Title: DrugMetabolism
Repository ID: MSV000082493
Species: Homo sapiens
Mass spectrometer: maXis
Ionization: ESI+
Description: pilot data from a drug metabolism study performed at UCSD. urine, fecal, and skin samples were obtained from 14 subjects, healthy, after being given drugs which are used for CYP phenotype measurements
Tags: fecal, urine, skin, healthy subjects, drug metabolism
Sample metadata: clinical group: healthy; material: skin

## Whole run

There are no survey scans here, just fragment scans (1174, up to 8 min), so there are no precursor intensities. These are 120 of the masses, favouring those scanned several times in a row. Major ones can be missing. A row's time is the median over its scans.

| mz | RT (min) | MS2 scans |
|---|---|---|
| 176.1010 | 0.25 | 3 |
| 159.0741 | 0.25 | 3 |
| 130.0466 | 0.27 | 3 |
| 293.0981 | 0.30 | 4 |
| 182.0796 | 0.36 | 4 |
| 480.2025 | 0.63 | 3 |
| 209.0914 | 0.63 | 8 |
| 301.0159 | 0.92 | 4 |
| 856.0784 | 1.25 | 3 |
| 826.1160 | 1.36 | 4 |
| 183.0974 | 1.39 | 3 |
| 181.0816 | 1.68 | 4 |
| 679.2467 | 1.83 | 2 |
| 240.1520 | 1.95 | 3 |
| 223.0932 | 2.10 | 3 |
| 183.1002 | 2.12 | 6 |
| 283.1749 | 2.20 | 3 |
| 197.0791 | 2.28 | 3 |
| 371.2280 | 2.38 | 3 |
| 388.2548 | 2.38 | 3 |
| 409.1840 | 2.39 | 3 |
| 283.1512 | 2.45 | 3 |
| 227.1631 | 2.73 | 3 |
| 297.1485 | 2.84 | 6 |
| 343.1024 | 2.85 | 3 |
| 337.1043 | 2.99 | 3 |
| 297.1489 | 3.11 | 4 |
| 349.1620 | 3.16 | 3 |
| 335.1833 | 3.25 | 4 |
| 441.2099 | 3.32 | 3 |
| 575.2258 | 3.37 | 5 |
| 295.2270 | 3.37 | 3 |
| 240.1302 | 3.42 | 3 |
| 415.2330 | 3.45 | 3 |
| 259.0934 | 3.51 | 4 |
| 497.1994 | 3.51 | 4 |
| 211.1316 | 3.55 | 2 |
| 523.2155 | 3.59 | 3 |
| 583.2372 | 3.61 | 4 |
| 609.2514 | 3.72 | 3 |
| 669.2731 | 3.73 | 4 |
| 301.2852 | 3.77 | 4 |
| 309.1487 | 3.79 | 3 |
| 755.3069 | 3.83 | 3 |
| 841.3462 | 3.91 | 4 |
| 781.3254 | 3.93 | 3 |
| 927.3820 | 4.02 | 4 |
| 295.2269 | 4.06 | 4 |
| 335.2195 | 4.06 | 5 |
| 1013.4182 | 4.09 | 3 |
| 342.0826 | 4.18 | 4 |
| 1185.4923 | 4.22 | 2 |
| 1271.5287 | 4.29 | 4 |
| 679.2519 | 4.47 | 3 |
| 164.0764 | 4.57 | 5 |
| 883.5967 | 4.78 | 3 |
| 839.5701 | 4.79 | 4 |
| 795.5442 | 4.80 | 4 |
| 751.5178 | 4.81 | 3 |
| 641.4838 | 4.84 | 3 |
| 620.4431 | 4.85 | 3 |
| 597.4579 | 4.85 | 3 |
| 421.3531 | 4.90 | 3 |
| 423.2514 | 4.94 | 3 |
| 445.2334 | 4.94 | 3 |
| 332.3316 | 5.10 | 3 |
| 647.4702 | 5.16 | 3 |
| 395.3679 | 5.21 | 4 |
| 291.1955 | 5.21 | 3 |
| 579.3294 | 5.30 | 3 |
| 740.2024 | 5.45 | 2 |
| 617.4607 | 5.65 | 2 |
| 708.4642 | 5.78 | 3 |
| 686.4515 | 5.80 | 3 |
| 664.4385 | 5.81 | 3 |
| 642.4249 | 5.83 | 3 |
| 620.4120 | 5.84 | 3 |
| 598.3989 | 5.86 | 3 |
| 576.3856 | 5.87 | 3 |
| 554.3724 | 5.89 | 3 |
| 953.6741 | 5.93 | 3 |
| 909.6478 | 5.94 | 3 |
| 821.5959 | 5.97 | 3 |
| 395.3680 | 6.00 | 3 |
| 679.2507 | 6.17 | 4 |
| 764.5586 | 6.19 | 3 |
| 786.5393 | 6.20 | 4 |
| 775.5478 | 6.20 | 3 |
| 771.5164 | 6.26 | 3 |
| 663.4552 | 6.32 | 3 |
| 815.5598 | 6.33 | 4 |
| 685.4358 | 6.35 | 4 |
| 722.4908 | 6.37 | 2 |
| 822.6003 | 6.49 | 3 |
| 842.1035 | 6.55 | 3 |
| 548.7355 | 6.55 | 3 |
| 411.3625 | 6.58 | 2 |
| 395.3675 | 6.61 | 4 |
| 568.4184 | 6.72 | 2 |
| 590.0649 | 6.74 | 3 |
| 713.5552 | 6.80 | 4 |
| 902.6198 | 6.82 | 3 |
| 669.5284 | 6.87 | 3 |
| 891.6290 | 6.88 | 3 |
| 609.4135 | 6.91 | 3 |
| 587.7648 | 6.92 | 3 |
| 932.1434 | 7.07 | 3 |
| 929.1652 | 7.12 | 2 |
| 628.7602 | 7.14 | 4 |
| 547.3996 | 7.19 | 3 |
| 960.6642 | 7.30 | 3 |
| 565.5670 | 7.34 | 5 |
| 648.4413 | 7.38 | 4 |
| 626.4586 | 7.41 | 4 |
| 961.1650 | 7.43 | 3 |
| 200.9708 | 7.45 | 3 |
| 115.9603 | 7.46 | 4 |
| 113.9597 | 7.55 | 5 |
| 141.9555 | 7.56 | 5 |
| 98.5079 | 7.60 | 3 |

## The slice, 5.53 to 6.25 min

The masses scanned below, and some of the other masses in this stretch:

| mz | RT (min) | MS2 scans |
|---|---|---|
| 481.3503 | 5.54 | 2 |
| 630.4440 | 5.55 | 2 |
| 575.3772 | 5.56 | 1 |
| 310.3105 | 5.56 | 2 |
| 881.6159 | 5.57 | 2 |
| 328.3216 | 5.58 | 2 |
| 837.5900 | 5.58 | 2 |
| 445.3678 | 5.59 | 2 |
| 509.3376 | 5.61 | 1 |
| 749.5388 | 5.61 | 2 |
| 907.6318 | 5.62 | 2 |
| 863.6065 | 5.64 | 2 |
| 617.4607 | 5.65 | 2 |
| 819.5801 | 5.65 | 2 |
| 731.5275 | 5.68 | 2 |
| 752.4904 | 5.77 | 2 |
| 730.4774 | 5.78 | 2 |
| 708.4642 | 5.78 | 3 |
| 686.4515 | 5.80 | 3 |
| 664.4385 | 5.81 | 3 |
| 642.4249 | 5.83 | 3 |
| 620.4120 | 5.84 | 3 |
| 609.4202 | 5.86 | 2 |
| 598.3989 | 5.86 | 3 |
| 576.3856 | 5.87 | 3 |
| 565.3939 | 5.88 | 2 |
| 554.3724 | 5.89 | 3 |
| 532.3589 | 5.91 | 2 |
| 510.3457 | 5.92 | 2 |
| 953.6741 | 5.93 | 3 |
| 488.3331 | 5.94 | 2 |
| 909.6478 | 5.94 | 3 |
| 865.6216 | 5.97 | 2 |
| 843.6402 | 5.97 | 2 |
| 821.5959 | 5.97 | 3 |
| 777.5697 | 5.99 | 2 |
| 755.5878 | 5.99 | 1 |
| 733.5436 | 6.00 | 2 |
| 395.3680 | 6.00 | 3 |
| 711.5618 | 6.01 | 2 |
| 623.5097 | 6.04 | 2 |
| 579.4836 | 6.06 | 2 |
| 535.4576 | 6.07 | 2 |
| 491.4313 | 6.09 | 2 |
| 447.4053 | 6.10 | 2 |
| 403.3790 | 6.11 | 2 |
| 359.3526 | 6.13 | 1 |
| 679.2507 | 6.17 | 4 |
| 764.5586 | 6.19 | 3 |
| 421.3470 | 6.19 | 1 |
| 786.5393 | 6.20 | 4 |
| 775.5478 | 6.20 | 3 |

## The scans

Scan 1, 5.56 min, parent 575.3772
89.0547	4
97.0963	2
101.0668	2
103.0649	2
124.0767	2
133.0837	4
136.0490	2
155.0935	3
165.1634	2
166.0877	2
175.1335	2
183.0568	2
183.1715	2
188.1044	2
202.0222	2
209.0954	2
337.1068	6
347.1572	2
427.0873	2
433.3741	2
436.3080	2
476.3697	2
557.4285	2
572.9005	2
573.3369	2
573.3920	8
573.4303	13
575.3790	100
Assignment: Low-mass fragments fit 165.1634 C12H21+, 124.0767 C7H10NO+.

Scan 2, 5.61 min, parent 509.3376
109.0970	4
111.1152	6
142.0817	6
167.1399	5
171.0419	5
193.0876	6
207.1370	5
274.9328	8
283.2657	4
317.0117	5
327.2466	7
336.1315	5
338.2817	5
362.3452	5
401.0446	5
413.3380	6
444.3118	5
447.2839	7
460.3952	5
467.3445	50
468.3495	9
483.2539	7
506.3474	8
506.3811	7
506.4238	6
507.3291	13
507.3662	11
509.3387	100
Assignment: Low-mass fragments fit 111.1152 C8H15+.

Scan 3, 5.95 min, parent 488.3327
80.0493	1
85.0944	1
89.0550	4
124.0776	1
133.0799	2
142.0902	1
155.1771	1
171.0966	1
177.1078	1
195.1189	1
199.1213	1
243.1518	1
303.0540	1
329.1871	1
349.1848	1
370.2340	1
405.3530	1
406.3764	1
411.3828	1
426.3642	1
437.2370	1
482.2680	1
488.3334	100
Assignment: Low-mass fragments fit 155.1771 C11H23+, 80.0493 C5H6N+.

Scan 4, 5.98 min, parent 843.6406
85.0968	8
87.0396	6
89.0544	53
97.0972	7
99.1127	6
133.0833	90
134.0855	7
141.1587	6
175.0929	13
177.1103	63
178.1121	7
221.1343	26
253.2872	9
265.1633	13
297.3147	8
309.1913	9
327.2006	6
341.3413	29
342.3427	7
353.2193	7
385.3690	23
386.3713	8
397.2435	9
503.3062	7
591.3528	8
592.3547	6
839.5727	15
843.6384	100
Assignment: Best ion formula, uncertain: C44H91O14+.

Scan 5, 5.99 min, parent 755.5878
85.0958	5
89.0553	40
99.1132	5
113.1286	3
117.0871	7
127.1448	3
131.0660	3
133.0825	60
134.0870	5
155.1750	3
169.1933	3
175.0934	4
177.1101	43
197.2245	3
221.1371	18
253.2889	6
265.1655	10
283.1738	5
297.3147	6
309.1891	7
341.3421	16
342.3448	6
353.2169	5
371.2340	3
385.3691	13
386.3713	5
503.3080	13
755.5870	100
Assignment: Ion formula C40H83O12+; adduct and structure open. Estimated probability 0.97. Class: Organooxygen compounds.
Peaks: 169.1933: C12H25+; 177.1101: C8H17O4+; 197.2245: C14H29+; 221.1371: C10H21O5+; 253.2889: C18H37+; 265.1655: C12H25O6+; 283.1738: C12H27O7+; 297.3147: C20H41O+; 309.1891: C14H29O7+; 341.3421: C22H45O2+; 353.2169: C16H33O8+; 385.3691: C24H49O3+; 503.3080: C22H47O12+; 755.5870: precursor

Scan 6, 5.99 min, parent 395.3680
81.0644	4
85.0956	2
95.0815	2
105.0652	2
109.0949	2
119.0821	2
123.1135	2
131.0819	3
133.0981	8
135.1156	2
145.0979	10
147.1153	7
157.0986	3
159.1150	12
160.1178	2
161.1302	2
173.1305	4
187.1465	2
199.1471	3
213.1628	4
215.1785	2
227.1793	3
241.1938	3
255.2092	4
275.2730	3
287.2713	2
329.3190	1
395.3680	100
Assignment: Best ion formula, uncertain: C29H47+. Estimated probability 0.88. Class: Steroids and steroid derivatives.
Structure candidates, most likely first: Ikshusterol, CCC(CCC(C)C1CCC2C3C(O)C=C4CC(O)CCC4(C)C3CCC12C)C(C)C as [M+H-2H2O]+: 0.19; Stigmast-4-ene-3,6-diol, CCC(CCC(C)C1CCC2C3CC(O)C4=CC(O)CCC4(C)C3CCC12C)C(C)C as [M+H-2H2O]+: 0.04; CCC(CCC(C)C1CCC2C3C=CC4=CC=CCC4(C)C3CCC12C)C(C)C as [M+H]+: 0.04; other: 0.73
Peaks: 135.1156: C10H15+; 147.1153: C11H15+; 159.1150: C12H15+; 161.1302: C12H17+; 173.1305: C13H17+; 187.1465: C14H19+; 199.1471: C15H19+ loss of C14H28; 213.1628: C16H21+ loss of C13H26; 215.1785: C16H23+ loss of C13H24; 227.1793: C17H23+ loss of C12H24; 241.1938: C18H25+ loss of C11H22; 255.2092: C19H27+ loss of C10H20; 275.2730: C20H35+ loss of C9H12; 287.2713: C21H35+ loss of C8H12; 329.3190: C24H41+ loss of C5H6; 395.3680: precursor

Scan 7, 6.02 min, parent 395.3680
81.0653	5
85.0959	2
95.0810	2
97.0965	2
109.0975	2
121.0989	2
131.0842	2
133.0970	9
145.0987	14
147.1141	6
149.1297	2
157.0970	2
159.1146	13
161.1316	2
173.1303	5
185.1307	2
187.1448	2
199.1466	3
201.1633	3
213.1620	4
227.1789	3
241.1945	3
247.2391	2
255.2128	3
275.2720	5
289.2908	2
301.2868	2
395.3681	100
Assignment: Best ion formula, uncertain: C29H47+. Estimated probability 0.88. Class: Steroids and steroid derivatives.
Structure candidates, most likely first: Ikshusterol, CCC(CCC(C)C1CCC2C3C(O)C=C4CC(O)CCC4(C)C3CCC12C)C(C)C as [M+H-2H2O]+: 0.19; Stigmast-4-ene-3,6-diol, CCC(CCC(C)C1CCC2C3CC(O)C4=CC(O)CCC4(C)C3CCC12C)C(C)C as [M+H-2H2O]+: 0.04; CCC(CCC(C)C1CCC2C3C=CC4=CC=CCC4(C)C3CCC12C)C(C)C as [M+H]+: 0.04; other: 0.73
Peaks: 121.0989: C9H13+; 131.0842: C10H11+; 159.1146: C12H15+; 161.1316: C12H17+; 173.1303: C13H17+; 185.1307: C14H17+; 199.1466: C15H19+ loss of C14H28; 201.1633: C15H21+ loss of C14H26; 213.1620: C16H21+ loss of C13H26; 227.1789: C17H23+ loss of C12H24; 241.1945: C18H25+ loss of C11H22; 247.2391: C18H31+ loss of C11H16; 275.2720: C20H35+ loss of C9H12; 289.2908: C21H37+ loss of C8H10; 301.2868: C22H37+ loss of C7H10; 395.3681: precursor

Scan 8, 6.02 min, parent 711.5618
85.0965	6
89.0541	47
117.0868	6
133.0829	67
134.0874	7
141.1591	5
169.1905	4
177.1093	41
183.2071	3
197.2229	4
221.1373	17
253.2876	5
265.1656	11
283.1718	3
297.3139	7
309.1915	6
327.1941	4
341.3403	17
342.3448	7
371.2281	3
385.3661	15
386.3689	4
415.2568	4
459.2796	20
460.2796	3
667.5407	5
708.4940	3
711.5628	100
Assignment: Ion C38H79O11+, likely [M+H]+ of C38H78O11; structure open.

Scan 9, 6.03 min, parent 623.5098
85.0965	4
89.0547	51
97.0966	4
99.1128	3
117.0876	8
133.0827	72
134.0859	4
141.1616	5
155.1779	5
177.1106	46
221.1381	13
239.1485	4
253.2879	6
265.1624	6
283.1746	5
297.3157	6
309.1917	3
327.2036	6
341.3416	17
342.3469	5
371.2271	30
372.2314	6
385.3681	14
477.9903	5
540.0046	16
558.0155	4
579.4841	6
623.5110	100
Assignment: Ion C34H71O9+, likely [M+H]+ of C34H70O9; structure open.

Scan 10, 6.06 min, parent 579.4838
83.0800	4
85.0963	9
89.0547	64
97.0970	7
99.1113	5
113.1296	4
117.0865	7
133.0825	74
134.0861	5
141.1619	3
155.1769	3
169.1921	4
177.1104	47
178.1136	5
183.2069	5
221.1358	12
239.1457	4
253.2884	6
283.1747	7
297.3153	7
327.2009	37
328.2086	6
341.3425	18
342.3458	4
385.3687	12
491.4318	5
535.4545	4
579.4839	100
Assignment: Ion formula C32H67O8+; adduct and structure open.

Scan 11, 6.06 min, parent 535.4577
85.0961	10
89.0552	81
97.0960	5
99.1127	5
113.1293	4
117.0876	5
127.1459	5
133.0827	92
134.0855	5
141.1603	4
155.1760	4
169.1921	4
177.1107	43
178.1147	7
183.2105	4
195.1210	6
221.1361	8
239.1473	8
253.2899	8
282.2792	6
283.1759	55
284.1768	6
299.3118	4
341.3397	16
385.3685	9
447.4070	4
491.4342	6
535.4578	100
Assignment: Ion C30H63O7+, likely [M+H]+ of C30H62O7; structure open.

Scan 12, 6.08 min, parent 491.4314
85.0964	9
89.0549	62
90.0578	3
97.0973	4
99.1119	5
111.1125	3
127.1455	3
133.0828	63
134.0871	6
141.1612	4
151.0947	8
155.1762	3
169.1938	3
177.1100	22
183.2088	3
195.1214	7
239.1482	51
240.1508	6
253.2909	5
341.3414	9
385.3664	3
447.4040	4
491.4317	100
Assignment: Ion C28H59O6+, likely [M+H]+ of C28H58O6; structure open.

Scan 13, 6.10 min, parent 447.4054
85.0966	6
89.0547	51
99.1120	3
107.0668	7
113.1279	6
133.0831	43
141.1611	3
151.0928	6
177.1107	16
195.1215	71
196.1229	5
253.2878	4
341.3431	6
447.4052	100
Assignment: Ion C26H55O5+, likely [M+H]+ of C26H54O5; structure open.

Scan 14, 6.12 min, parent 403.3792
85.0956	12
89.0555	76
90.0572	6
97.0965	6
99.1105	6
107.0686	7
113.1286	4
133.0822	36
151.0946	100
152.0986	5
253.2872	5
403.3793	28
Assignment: Best ion formula, uncertain: C24H51O4+. This scan alone may not settle the call.

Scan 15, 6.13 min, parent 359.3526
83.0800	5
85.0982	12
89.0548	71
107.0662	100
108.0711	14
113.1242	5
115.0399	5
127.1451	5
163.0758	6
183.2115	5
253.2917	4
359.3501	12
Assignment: Ion formula C22H47O3+; adduct and structure open. This scan alone may not settle the call. Much of the strong signal is not assigned to this ion.

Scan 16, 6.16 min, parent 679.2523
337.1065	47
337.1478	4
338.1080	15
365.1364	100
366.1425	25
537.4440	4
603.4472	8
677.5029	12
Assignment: Formula candidates: C40H39O10+ 0.23; C33H43O15+ 0.10.

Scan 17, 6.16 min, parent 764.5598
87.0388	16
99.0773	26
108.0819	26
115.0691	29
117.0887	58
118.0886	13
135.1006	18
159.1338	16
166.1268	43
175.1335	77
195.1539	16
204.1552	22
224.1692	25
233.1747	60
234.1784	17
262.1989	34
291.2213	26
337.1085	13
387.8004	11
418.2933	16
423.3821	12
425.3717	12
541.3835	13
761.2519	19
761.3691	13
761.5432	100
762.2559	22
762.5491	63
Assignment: Best ion formula, uncertain: C42H79NNaO9+. Another ion of the same compound would help confirm this.

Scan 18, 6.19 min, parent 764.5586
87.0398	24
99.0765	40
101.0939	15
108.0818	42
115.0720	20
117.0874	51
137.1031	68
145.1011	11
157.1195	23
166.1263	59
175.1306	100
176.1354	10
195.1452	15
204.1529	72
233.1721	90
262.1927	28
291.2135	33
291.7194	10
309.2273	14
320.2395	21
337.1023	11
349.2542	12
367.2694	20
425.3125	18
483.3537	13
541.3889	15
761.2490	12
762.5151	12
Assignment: Tentatively the lipid HexCer 36:2;O3 (C42H79NO9, [M+Na]+). Another ion of the same compound would help confirm this. Estimated probability 0.70.
Peaks: 108.0818: C7H10N+; 145.1011: C11H13+; 175.1306: C9H19O3+; 233.1721: C12H25O4+; 291.2135: C15H31O5+; 309.2273: C15H33O6+; 320.2395: C16H34NO5+; 367.2694: C18H39O7+

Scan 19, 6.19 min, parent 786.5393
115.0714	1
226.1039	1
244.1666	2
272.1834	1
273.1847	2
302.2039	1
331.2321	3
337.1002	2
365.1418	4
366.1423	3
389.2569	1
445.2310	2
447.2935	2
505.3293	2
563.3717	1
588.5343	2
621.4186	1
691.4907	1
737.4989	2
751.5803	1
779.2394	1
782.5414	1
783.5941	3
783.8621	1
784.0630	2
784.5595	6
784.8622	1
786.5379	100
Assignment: Appears at about the same time as scan 18, and together they fit one molecule, C42H79NO9, as [M+Na]+ there and [M+2Na-H]+ here. Without that clue: Best ion formula, uncertain: C46H77NO7P+. Another ion of the same compound would help confirm this.

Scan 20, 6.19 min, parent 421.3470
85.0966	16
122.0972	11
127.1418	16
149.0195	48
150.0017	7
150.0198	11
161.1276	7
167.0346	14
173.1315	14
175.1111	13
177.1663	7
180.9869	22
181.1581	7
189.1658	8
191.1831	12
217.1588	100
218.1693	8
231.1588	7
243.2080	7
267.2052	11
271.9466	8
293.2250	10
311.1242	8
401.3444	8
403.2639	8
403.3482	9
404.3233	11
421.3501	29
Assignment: Best ion formula, uncertain: C30H45O+. This scan alone may not settle the call.

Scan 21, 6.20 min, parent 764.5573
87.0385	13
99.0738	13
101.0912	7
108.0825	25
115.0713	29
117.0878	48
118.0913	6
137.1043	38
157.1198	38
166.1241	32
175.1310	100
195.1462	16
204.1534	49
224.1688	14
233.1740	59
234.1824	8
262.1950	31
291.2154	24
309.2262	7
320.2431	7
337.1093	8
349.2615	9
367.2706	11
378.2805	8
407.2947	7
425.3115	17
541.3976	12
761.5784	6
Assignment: Best ion formula, uncertain: C42H79NNaO9+. Another ion of the same compound would help confirm this.

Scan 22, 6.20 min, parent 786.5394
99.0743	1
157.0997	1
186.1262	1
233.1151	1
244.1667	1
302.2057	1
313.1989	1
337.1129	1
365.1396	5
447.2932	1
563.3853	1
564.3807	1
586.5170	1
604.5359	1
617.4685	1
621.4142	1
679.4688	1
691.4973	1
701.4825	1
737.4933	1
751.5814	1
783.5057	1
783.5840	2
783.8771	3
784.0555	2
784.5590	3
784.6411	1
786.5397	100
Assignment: Elutes with scan 18, and the two masses fit one molecule, C42H79NO9, as [M+Na]+ there and [M+2Na-H]+ here. From this scan alone: Best ion formula, uncertain: C46H77NO7P+. Another ion of the same compound would help confirm this.

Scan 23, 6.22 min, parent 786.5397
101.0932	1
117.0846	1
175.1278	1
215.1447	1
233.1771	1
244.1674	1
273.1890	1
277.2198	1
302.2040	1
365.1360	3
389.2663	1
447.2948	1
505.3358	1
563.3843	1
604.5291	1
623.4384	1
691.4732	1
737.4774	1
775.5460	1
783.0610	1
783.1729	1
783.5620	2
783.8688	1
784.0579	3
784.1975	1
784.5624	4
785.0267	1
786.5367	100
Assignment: Comes out with scan 18, and together they fit one molecule, C42H79NO9, as [M+Na]+ there and [M+2Na-H]+ here. From this scan alone: Best ion formula, uncertain: C46H77NO7P+. Another ion of the same compound would help confirm this.

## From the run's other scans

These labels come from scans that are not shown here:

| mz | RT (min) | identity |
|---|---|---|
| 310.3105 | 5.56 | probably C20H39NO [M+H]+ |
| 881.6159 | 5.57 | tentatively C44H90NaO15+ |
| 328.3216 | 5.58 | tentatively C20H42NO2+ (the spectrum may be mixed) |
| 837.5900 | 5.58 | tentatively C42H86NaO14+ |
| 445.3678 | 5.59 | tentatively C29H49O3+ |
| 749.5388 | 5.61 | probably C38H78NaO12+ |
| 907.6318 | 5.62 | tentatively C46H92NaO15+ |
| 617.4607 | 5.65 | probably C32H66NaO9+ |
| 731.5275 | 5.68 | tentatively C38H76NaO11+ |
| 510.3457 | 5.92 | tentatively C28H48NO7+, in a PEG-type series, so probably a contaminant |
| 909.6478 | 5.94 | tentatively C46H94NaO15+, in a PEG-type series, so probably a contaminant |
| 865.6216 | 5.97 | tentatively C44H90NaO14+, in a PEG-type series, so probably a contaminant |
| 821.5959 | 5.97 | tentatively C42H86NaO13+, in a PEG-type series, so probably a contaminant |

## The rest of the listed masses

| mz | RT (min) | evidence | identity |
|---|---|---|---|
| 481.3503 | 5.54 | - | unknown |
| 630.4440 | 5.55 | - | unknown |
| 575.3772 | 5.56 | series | likely an ethoxylated polymer, in a series with steps of C2H4O |
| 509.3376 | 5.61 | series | likely an ethoxylated polymer, in a series with steps of C2H4O |
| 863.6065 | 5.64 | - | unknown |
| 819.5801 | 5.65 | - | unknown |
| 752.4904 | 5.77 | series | likely an ethoxylated polymer, in a series with steps of C2H4O |
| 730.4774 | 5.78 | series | likely an ethoxylated polymer, in a series with steps of C2H4O |
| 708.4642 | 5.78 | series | likely an ethoxylated polymer, in a series with steps of C2H4O |
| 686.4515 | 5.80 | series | likely an ethoxylated polymer, in a series with steps of C2H4O |
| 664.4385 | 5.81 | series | likely an ethoxylated polymer, in a series with steps of C2H4O |
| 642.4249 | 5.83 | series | likely an ethoxylated polymer, in a series with steps of C2H4O |
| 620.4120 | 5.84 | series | likely an ethoxylated polymer, in a series with steps of C2H4O |
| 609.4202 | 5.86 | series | likely an ethoxylated polymer, in a series with steps of C2H4O |
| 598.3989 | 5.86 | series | likely an ethoxylated polymer, in a series with steps of C2H4O |
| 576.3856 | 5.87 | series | likely an ethoxylated polymer, in a series with steps of C2H4O |
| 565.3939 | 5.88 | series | likely an ethoxylated polymer, in a series with steps of C2H4O |
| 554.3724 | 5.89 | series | likely an ethoxylated polymer, in a series with steps of C2H4O |
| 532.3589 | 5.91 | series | likely an ethoxylated polymer, in a series with steps of C2H4O |
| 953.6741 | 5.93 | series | likely an ethoxylated polymer, in a series with steps of C2H4O |
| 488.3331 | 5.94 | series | likely an ethoxylated polymer, in a series with steps of C2H4O |
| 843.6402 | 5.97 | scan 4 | tentatively C44H91O14+, in a PEG-type series, so probably a contaminant |
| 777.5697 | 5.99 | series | likely an ethoxylated polymer, in a series with steps of C2H4O |
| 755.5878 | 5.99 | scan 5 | C40H83O12+, in a PEG-type series, so probably a contaminant |
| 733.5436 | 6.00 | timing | probably [M+Na]+ of the molecule that gives 711.5618 (C38H78O11), in a PEG-type series, so probably a contaminant |
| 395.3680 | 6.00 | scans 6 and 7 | tentatively C29H47+ |
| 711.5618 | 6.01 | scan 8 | probably C38H78O11 [M+H]+, in a PEG-type series, so probably a contaminant |
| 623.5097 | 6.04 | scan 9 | probably C34H70O9 [M+H]+, in a PEG-type series, so probably a contaminant |
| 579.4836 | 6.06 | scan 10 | probably C32H67O8+, in a PEG-type series, so probably a contaminant |
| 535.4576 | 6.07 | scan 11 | probably C30H62O7 [M+H]+, in a PEG-type series, so probably a contaminant |
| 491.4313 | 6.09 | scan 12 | probably C28H58O6 [M+H]+, in a PEG-type series, so probably a contaminant |
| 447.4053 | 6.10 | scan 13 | probably C26H54O5 [M+H]+, in a PEG-type series, so probably a contaminant |
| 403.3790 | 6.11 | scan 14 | tentatively C24H51O4+, in a PEG-type series, so probably a contaminant |
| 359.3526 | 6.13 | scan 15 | probably C22H47O3+ (the spectrum may be mixed), in a PEG-type series, so probably a contaminant |
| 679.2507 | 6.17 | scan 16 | unknown |
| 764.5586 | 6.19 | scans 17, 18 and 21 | tentatively HexCer 36:2;O3, C42H79NO9 [M+Na]+ |
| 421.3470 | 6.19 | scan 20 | tentatively C30H45O+ |
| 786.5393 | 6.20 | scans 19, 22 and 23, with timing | tentatively C46H77NO7P+, though it may just be [M+2Na-H]+ of the molecule that gives 764.5586 (tentatively HexCer 36:2;O3) |
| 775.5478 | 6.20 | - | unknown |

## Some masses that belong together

- At 6.01 min, 2 masses probably come from one molecule, C38H78O11, in a PEG-type series, so probably a contaminant: 711.5618 [M+H]+ and 733.5436 [M+Na]+.